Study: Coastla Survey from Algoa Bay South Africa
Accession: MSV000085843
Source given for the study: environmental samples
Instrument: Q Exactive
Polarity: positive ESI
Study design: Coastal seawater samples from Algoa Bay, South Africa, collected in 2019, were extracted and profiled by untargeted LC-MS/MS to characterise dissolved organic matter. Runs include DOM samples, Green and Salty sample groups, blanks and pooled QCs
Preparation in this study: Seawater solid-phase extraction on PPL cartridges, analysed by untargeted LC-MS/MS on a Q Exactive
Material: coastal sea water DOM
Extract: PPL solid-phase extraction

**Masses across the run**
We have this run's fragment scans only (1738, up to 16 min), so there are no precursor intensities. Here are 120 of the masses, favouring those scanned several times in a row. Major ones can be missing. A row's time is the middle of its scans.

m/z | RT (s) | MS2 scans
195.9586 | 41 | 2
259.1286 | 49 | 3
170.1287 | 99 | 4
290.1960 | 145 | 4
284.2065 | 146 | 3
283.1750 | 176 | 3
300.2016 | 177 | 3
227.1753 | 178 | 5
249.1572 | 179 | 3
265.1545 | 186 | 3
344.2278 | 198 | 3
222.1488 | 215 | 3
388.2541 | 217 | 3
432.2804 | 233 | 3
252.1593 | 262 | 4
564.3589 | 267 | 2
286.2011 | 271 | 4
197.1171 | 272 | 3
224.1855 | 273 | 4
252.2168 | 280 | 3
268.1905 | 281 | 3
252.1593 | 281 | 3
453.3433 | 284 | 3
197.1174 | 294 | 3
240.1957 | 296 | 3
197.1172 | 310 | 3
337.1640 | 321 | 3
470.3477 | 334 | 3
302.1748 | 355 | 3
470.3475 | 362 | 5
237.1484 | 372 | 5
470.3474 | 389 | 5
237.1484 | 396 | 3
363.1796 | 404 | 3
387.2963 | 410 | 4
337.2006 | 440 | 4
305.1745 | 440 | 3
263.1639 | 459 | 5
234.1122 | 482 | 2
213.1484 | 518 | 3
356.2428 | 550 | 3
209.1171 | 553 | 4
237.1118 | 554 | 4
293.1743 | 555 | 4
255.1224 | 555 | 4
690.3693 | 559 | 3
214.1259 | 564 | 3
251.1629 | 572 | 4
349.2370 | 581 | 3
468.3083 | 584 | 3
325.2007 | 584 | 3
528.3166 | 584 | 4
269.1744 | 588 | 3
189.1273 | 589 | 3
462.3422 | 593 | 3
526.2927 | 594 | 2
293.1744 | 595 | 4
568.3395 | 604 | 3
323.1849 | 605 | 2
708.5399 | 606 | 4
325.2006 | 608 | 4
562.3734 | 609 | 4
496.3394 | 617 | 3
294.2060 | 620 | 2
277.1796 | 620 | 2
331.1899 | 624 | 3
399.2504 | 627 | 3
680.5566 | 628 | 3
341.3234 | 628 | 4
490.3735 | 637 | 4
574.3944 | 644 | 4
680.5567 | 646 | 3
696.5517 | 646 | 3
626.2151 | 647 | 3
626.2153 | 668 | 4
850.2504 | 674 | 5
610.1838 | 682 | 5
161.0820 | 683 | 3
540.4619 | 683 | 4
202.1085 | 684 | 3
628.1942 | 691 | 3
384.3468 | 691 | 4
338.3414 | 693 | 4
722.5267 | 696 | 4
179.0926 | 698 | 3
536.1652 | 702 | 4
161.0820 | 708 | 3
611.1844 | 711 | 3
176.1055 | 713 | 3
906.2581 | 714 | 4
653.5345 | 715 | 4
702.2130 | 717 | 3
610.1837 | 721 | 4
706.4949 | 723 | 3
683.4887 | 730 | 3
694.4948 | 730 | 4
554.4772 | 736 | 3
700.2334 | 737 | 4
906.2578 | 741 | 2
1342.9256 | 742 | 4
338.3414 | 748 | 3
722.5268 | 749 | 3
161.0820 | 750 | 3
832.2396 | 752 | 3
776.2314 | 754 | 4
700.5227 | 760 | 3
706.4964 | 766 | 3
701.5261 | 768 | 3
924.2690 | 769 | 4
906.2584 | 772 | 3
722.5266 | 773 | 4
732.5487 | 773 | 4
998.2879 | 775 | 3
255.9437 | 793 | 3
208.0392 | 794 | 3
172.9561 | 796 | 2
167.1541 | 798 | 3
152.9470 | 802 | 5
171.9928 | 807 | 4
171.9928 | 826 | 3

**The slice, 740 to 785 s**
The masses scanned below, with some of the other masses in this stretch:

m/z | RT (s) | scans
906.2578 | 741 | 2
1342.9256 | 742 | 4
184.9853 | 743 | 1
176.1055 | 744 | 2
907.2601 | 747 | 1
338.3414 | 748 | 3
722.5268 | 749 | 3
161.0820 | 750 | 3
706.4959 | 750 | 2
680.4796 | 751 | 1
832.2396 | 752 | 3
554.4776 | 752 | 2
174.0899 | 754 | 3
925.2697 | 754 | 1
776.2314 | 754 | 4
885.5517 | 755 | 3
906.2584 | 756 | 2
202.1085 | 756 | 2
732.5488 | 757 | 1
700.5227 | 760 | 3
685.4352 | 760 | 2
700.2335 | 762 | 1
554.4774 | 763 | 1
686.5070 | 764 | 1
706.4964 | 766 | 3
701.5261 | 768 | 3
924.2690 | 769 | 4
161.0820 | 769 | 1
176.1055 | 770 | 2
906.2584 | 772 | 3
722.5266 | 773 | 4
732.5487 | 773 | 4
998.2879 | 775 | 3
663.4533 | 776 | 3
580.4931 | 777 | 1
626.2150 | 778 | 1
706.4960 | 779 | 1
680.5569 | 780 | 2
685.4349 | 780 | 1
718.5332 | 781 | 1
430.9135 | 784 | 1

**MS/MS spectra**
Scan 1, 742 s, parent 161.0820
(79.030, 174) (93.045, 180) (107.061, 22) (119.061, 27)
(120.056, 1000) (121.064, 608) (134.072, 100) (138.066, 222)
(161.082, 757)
Composition C8H9N4+; not identified further. (p = 1.00).
Annotated peaks: 161.082 precursor | 134.072 C7H8N3+ (HCN lost) | 121.064 C6H7N3+• | 120.056 C6H6N3+ (C2H3N lost) | 93.045 C5H5N2+ (C3H4N2 lost) | 79.030 C4H3N2+ (C4H6N2 lost)

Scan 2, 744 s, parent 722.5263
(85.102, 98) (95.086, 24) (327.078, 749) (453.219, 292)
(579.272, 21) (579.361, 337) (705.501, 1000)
Best ion formula, uncertain: C45H73NO4P+. (p = 0.51).
Structure candidates for C45H69O4P [M+NH4]+, most likely first: 0.20 tris(4-nonylphenyl) phosphate, CCCCCCCCCc1ccc(OP(=O)(Oc2ccc(CCCCCCCCC)cc2)Oc2ccc(CCCCCCCCC)cc2)cc1 | 0.05 tris(2-nonylphenyl) phosphate, CCCCCCCCCc1ccccc1OP(=O)(Oc1ccccc1CCCCCCCCC)Oc1ccccc1CCCCCCCCC | 0.03 (3-nonylphenyl) bis(4-nonylphenyl) phosphate, CCCCCCCCCc1ccc(OP(=O)(Oc2ccc(CCCCCCCCC)cc2)Oc2cccc(CCCCCCCCC)c2)cc1 | 0.03 CC(C)CCCCCCc1ccc(OP(=O)(Oc2ccc(CCCCCCC(C)C)cc2)Oc2ccc(CCCCCCC(C)C)cc2)cc1 (in silico) | 0.69 not listed
Annotated peaks: 705.501 C45H70O4P+ (NH3 lost) | 579.361 C36H52O4P+ (C9H21N lost) | 453.219 C27H34O4P+ | 327.078 C18H16O4P+ | 85.102 C6H13+

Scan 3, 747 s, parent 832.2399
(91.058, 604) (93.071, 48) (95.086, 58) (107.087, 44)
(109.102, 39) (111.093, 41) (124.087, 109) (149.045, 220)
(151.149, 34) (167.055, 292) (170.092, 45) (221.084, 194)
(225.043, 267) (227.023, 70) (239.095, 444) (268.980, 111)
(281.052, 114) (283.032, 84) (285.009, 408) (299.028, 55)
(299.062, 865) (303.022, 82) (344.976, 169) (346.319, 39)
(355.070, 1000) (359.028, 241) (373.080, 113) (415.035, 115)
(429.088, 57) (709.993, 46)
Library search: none. Formula: undetermined. Fragments with one fitting formula: 124.087 C6H10N3+, 95.086 C7H11+.

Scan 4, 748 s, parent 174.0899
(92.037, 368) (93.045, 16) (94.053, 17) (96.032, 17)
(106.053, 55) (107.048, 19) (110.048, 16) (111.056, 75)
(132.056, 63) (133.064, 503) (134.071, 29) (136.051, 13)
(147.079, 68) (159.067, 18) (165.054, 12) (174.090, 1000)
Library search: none. Formula: undetermined. Neutral losses: HCN to 147.079. Fragments with one fitting formula: 134.071 C7H8N3+, 132.056 C7H6N3+.

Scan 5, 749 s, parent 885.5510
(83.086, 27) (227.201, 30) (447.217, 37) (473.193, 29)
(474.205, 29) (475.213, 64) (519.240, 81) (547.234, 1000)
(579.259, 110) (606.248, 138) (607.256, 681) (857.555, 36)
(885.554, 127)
[M+H]+ of C55H72N4O6; a weak lead is Pheophytin-b, C=Cc1c(C)c2cc3nc(c4c5[nH]c(cc6nc(cc1[nH]2)C(C=O)=C6CC)c(C)c5C(=O)C4C(=O)OC)C(CCC(=O)OCC=C(C)CCCC(C)CCCC(C)CCCC(C)C)C3C or something close to it. (p = 0.66). Likely class: Tetrapyrroles and derivatives.
Annotated peaks: 885.554 precursor | 607.256 C35H35N4O6+ | 606.248 C35H34N4O6+• | 579.259 C34H35N4O5+ | 547.234 C33H31N4O4+ | 519.240 C32H31N4O3+

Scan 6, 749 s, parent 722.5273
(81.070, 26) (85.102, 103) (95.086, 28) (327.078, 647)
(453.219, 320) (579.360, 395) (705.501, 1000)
Best ion formula, uncertain: C45H73NO4P+. (p = 0.51).
Structure candidates for C45H69O4P [M+NH4]+, most likely first: 0.20 tris(4-nonylphenyl) phosphate, CCCCCCCCCc1ccc(OP(=O)(Oc2ccc(CCCCCCCCC)cc2)Oc2ccc(CCCCCCCCC)cc2)cc1 | 0.05 tris(2-nonylphenyl) phosphate, CCCCCCCCCc1ccccc1OP(=O)(Oc1ccccc1CCCCCCCCC)Oc1ccccc1CCCCCCCCC | 0.03 (3-nonylphenyl) bis(4-nonylphenyl) phosphate, CCCCCCCCCc1ccc(OP(=O)(Oc2ccc(CCCCCCCCC)cc2)Oc2cccc(CCCCCCCCC)c2)cc1 | 0.03 CC(C)CCCCCCc1ccc(OP(=O)(Oc2ccc(CCCCCCC(C)C)cc2)Oc2ccc(CCCCCCC(C)C)cc2)cc1 (in silico) | 0.69 not listed
Annotated peaks: 705.501 C45H70O4P+ (NH3 lost) | 579.360 C36H52O4P+ (C9H21N lost) | 453.219 C27H34O4P+ | 327.078 C18H16O4P+ | 85.102 C6H13+

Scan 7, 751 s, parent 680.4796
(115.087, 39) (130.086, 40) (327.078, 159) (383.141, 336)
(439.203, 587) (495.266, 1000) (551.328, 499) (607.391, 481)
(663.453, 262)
[M+NH4]+ of C42H63O4P, probably Tris(2,4-di-tert-butylphenyl)phosphate, CC(C)(C)c1ccc(OP(=O)(Oc2ccc(C(C)(C)C)cc2C(C)(C)C)Oc2ccc(C(C)(C)C)cc2C(C)(C)C)c(C(C)(C)C)c1. (p = 0.84). Likely class: Organic phosphoric acids and derivatives.
Structure candidates for C42H63O4P [M+NH4]+, most likely first: 0.84 Tris(2,4-di-tert-butylphenyl)phosphate, CC(C)(C)c1ccc(OP(=O)(Oc2ccc(C(C)(C)C)cc2C(C)(C)C)Oc2ccc(C(C)(C)C)cc2C(C)(C)C)c(C(C)(C)C)c1 | 0.16 not listed
Annotated peaks: 663.453 C42H64O4P+ (NH3 lost) | 607.391 C38H56O4P+ (C4H11N lost) | 551.328 C34H48O4P+ (C8H19N lost) | 495.266 C30H40O4P+ (C12H27N lost) | 439.203 C26H32O4P+ | 383.141 C22H24O4P+ | 327.078 C18H16O4P+

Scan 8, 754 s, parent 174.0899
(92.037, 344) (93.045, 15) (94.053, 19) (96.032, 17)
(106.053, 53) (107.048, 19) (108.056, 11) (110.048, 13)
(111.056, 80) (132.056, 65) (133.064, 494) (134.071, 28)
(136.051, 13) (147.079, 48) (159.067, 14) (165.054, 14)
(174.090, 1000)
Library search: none. Formula: undetermined. Fragments with one fitting formula: 134.071 C7H8N3+, 132.056 C7H6N3+.

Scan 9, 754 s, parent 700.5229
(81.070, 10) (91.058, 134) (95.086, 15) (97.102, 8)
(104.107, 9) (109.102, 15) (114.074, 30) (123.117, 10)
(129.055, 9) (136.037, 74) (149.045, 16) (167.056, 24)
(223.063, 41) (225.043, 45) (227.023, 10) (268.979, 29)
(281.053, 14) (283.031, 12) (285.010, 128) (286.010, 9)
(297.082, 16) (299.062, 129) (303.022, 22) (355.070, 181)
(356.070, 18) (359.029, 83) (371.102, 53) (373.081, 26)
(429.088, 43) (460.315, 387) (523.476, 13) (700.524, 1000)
Reads as siloxane background ion. (p = 0.95)

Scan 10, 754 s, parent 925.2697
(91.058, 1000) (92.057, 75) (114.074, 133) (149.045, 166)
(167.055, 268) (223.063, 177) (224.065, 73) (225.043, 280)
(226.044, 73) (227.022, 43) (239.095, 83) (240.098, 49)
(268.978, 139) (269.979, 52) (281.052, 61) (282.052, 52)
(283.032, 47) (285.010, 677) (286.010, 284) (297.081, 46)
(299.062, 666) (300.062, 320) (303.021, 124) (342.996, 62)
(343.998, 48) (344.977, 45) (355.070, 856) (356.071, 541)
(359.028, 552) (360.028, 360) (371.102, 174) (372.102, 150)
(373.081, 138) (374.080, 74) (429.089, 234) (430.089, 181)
Reads as siloxane background ion. (p = 0.95)

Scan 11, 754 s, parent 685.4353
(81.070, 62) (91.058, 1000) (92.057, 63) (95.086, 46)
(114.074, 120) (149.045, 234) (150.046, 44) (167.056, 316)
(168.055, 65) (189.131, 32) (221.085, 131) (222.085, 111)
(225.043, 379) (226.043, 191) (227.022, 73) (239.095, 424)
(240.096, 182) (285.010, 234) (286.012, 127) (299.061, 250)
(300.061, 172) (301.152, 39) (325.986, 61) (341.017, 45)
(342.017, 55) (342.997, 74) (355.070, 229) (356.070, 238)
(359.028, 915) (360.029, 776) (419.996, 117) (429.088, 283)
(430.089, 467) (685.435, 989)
Reads as siloxane background ion. (p = 0.95)

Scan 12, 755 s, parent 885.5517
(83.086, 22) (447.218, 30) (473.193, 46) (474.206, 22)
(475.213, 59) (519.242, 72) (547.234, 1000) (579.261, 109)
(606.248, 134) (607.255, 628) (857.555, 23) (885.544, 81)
[M+H]+ of C55H72N4O6; a weak lead is Pheophytin-b, C=Cc1c(C)c2cc3nc(c4c5[nH]c(cc6nc(cc1[nH]2)C(C=O)=C6CC)c(C)c5C(=O)C4C(=O)OC)C(CCC(=O)OCC=C(C)CCCC(C)CCCC(C)CCCC(C)C)C3C or something close to it. (p = 0.66). Likely class: Tetrapyrroles and derivatives.
Annotated peaks: 607.255 C35H35N4O6+ | 606.248 C35H34N4O6+• | 579.261 C34H35N4O5+ | 547.234 C33H31N4O4+ | 473.193 C36H25O+

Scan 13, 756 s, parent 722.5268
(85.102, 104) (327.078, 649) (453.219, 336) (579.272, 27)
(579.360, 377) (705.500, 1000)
Best ion formula, uncertain: C45H73NO4P+. (p = 0.51).
Structure candidates for C45H69O4P [M+NH4]+, most likely first: 0.20 tris(4-nonylphenyl) phosphate, CCCCCCCCCc1ccc(OP(=O)(Oc2ccc(CCCCCCCCC)cc2)Oc2ccc(CCCCCCCCC)cc2)cc1 | 0.05 tris(2-nonylphenyl) phosphate, CCCCCCCCCc1ccccc1OP(=O)(Oc1ccccc1CCCCCCCCC)Oc1ccccc1CCCCCCCCC | 0.03 (3-nonylphenyl) bis(4-nonylphenyl) phosphate, CCCCCCCCCc1ccc(OP(=O)(Oc2ccc(CCCCCCCCC)cc2)Oc2cccc(CCCCCCCCC)c2)cc1 | 0.03 CC(C)CCCCCCc1ccc(OP(=O)(Oc2ccc(CCCCCCC(C)C)cc2)Oc2ccc(CCCCCCC(C)C)cc2)cc1 (in silico) | 0.69 not listed
Annotated peaks: 705.500 C45H70O4P+ (NH3 lost) | 579.360 C36H52O4P+ (C9H21N lost) | 453.219 C27H34O4P+ | 327.078 C18H16O4P+ | 85.102 C6H13+

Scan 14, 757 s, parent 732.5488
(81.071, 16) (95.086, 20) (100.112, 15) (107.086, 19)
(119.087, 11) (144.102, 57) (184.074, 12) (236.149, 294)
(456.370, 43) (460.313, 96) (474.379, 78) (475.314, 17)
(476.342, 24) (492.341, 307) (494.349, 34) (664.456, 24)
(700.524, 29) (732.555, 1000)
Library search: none. Formula: undetermined. Fragments with one fitting formula: 144.102 C7H14NO2+, 107.086 C8H11+, 95.086 C7H11+, 81.071 C6H9+.

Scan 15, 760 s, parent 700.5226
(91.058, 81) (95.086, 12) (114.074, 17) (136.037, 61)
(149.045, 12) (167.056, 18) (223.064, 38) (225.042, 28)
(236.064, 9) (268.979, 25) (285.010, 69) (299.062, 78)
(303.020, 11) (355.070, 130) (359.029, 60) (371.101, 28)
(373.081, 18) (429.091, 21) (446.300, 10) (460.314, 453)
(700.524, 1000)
Reads as siloxane background ion. (p = 0.95)

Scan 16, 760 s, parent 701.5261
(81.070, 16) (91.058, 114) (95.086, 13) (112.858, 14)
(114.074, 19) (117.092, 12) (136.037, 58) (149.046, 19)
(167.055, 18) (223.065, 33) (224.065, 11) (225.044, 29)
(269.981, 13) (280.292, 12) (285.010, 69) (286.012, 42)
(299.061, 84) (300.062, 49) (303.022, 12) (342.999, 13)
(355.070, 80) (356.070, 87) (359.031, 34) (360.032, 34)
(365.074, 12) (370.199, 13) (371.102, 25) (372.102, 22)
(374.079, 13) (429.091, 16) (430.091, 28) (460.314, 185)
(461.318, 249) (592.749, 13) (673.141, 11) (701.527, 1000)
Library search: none. Formula: undetermined. Fragments with one fitting formula: 95.086 C7H11+, 81.070 C6H9+.

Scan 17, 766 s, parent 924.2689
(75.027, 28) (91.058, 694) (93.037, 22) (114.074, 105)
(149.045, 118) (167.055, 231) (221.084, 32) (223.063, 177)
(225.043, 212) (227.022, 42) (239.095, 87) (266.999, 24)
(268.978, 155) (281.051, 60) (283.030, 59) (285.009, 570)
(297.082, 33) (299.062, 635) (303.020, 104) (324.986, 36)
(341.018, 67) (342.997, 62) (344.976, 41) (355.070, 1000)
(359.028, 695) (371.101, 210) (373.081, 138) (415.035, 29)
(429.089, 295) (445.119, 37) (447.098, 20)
Reads as siloxane background ion. (p = 0.95)

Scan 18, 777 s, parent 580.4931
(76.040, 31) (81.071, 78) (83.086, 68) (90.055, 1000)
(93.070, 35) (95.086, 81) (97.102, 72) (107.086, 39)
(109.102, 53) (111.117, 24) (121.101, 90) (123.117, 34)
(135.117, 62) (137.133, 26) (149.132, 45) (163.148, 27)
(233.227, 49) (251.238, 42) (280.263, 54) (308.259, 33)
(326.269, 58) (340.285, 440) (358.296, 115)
Composition C35H66NO5+; not identified further. (p = 1.00). Likely class: Carboxylic acids and derivatives.
Annotated peaks: 358.296 C20H40NO4+ | 340.285 C20H38NO3+ | 326.269 C19H36NO3+ | 280.263 C18H34NO+ | 251.238 C17H31O+ | 233.227 C17H29+ | 149.132 C11H17+ | 135.117 C10H15+ | 121.101 C9H13+ | 109.102 C8H13+ | 97.102 C7H13+ | 95.086 C7H11+ | 90.055 C3H8NO2+ | 83.086 C6H11+ | 81.071 C6H9+

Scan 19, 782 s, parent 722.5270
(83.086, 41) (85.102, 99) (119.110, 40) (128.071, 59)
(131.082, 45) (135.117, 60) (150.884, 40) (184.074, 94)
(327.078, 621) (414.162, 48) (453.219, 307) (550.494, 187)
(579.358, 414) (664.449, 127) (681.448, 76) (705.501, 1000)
Best ion formula, uncertain: C45H73NO4P+. (p = 0.51).
Structure candidates for C45H69O4P [M+NH4]+, most likely first: 0.20 tris(4-nonylphenyl) phosphate, CCCCCCCCCc1ccc(OP(=O)(Oc2ccc(CCCCCCCCC)cc2)Oc2ccc(CCCCCCCCC)cc2)cc1 | 0.05 tris(2-nonylphenyl) phosphate, CCCCCCCCCc1ccccc1OP(=O)(Oc1ccccc1CCCCCCCCC)Oc1ccccc1CCCCCCCCC | 0.03 (3-nonylphenyl) bis(4-nonylphenyl) phosphate, CCCCCCCCCc1ccc(OP(=O)(Oc2ccc(CCCCCCCCC)cc2)Oc2cccc(CCCCCCCCC)c2)cc1 | 0.03 CC(C)CCCCCCc1ccc(OP(=O)(Oc2ccc(CCCCCCC(C)C)cc2)Oc2ccc(CCCCCCC(C)C)cc2)cc1 (in silico) | 0.69 not listed
Annotated peaks: 705.501 C45H70O4P+ (NH3 lost) | 664.449 C41H63NO4P+ (C4H10 lost) | 453.219 C27H34O4P+ | 327.078 C18H16O4P+ | 184.074 C5H15NO4P+ | 135.117 C10H15+ | 85.102 C6H13+ | 83.086 C6H11+

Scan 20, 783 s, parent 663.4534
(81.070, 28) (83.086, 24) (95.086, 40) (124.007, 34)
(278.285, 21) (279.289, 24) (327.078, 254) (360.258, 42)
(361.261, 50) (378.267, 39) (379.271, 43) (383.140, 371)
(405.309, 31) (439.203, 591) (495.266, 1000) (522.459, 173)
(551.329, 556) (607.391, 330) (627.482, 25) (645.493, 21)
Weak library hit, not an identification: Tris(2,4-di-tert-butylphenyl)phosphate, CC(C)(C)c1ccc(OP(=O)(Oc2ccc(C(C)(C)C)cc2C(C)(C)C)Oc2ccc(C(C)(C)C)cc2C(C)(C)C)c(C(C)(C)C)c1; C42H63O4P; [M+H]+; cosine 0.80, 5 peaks. Formula: undetermined.

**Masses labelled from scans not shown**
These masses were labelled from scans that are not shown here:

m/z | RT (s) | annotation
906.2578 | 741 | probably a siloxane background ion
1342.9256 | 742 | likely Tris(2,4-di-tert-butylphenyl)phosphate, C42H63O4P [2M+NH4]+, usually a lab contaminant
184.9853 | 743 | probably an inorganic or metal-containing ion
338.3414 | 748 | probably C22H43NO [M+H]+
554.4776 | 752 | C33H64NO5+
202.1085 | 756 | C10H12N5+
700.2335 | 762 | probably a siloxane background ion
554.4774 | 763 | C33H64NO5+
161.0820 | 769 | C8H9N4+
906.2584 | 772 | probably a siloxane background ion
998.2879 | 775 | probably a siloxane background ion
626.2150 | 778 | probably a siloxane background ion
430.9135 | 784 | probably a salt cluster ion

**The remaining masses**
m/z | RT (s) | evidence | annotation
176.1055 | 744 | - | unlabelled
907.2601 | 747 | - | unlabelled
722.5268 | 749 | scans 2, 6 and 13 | tentatively C45H73NO4P+
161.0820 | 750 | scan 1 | C8H9N4+
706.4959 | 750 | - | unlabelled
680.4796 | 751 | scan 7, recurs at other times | likely Tris(2,4-di-tert-butylphenyl)phosphate, C42H63O4P [M+NH4]+, usually a lab contaminant (perhaps background, or a peak's tail)
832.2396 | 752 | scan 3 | unlabelled
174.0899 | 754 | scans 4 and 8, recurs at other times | unlabelled (perhaps background, or a peak's tail)
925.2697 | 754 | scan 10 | probably a siloxane background ion
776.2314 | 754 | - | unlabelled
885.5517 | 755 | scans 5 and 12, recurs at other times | tentatively Pheophytin-b or an isomer, C55H72N4O6 [M+H]+ (perhaps background, or a peak's tail)
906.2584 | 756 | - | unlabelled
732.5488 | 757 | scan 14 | unlabelled
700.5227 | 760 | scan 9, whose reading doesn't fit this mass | unlabelled
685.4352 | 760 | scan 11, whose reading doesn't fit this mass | unlabelled
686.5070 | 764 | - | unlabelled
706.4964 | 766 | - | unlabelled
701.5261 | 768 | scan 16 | unlabelled
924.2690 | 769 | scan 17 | probably a siloxane background ion
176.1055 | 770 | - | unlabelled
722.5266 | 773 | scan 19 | tentatively C45H73NO4P+
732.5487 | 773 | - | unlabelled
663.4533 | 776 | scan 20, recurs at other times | unlabelled (perhaps background, or a peak's tail)
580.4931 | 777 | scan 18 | C35H66NO5+
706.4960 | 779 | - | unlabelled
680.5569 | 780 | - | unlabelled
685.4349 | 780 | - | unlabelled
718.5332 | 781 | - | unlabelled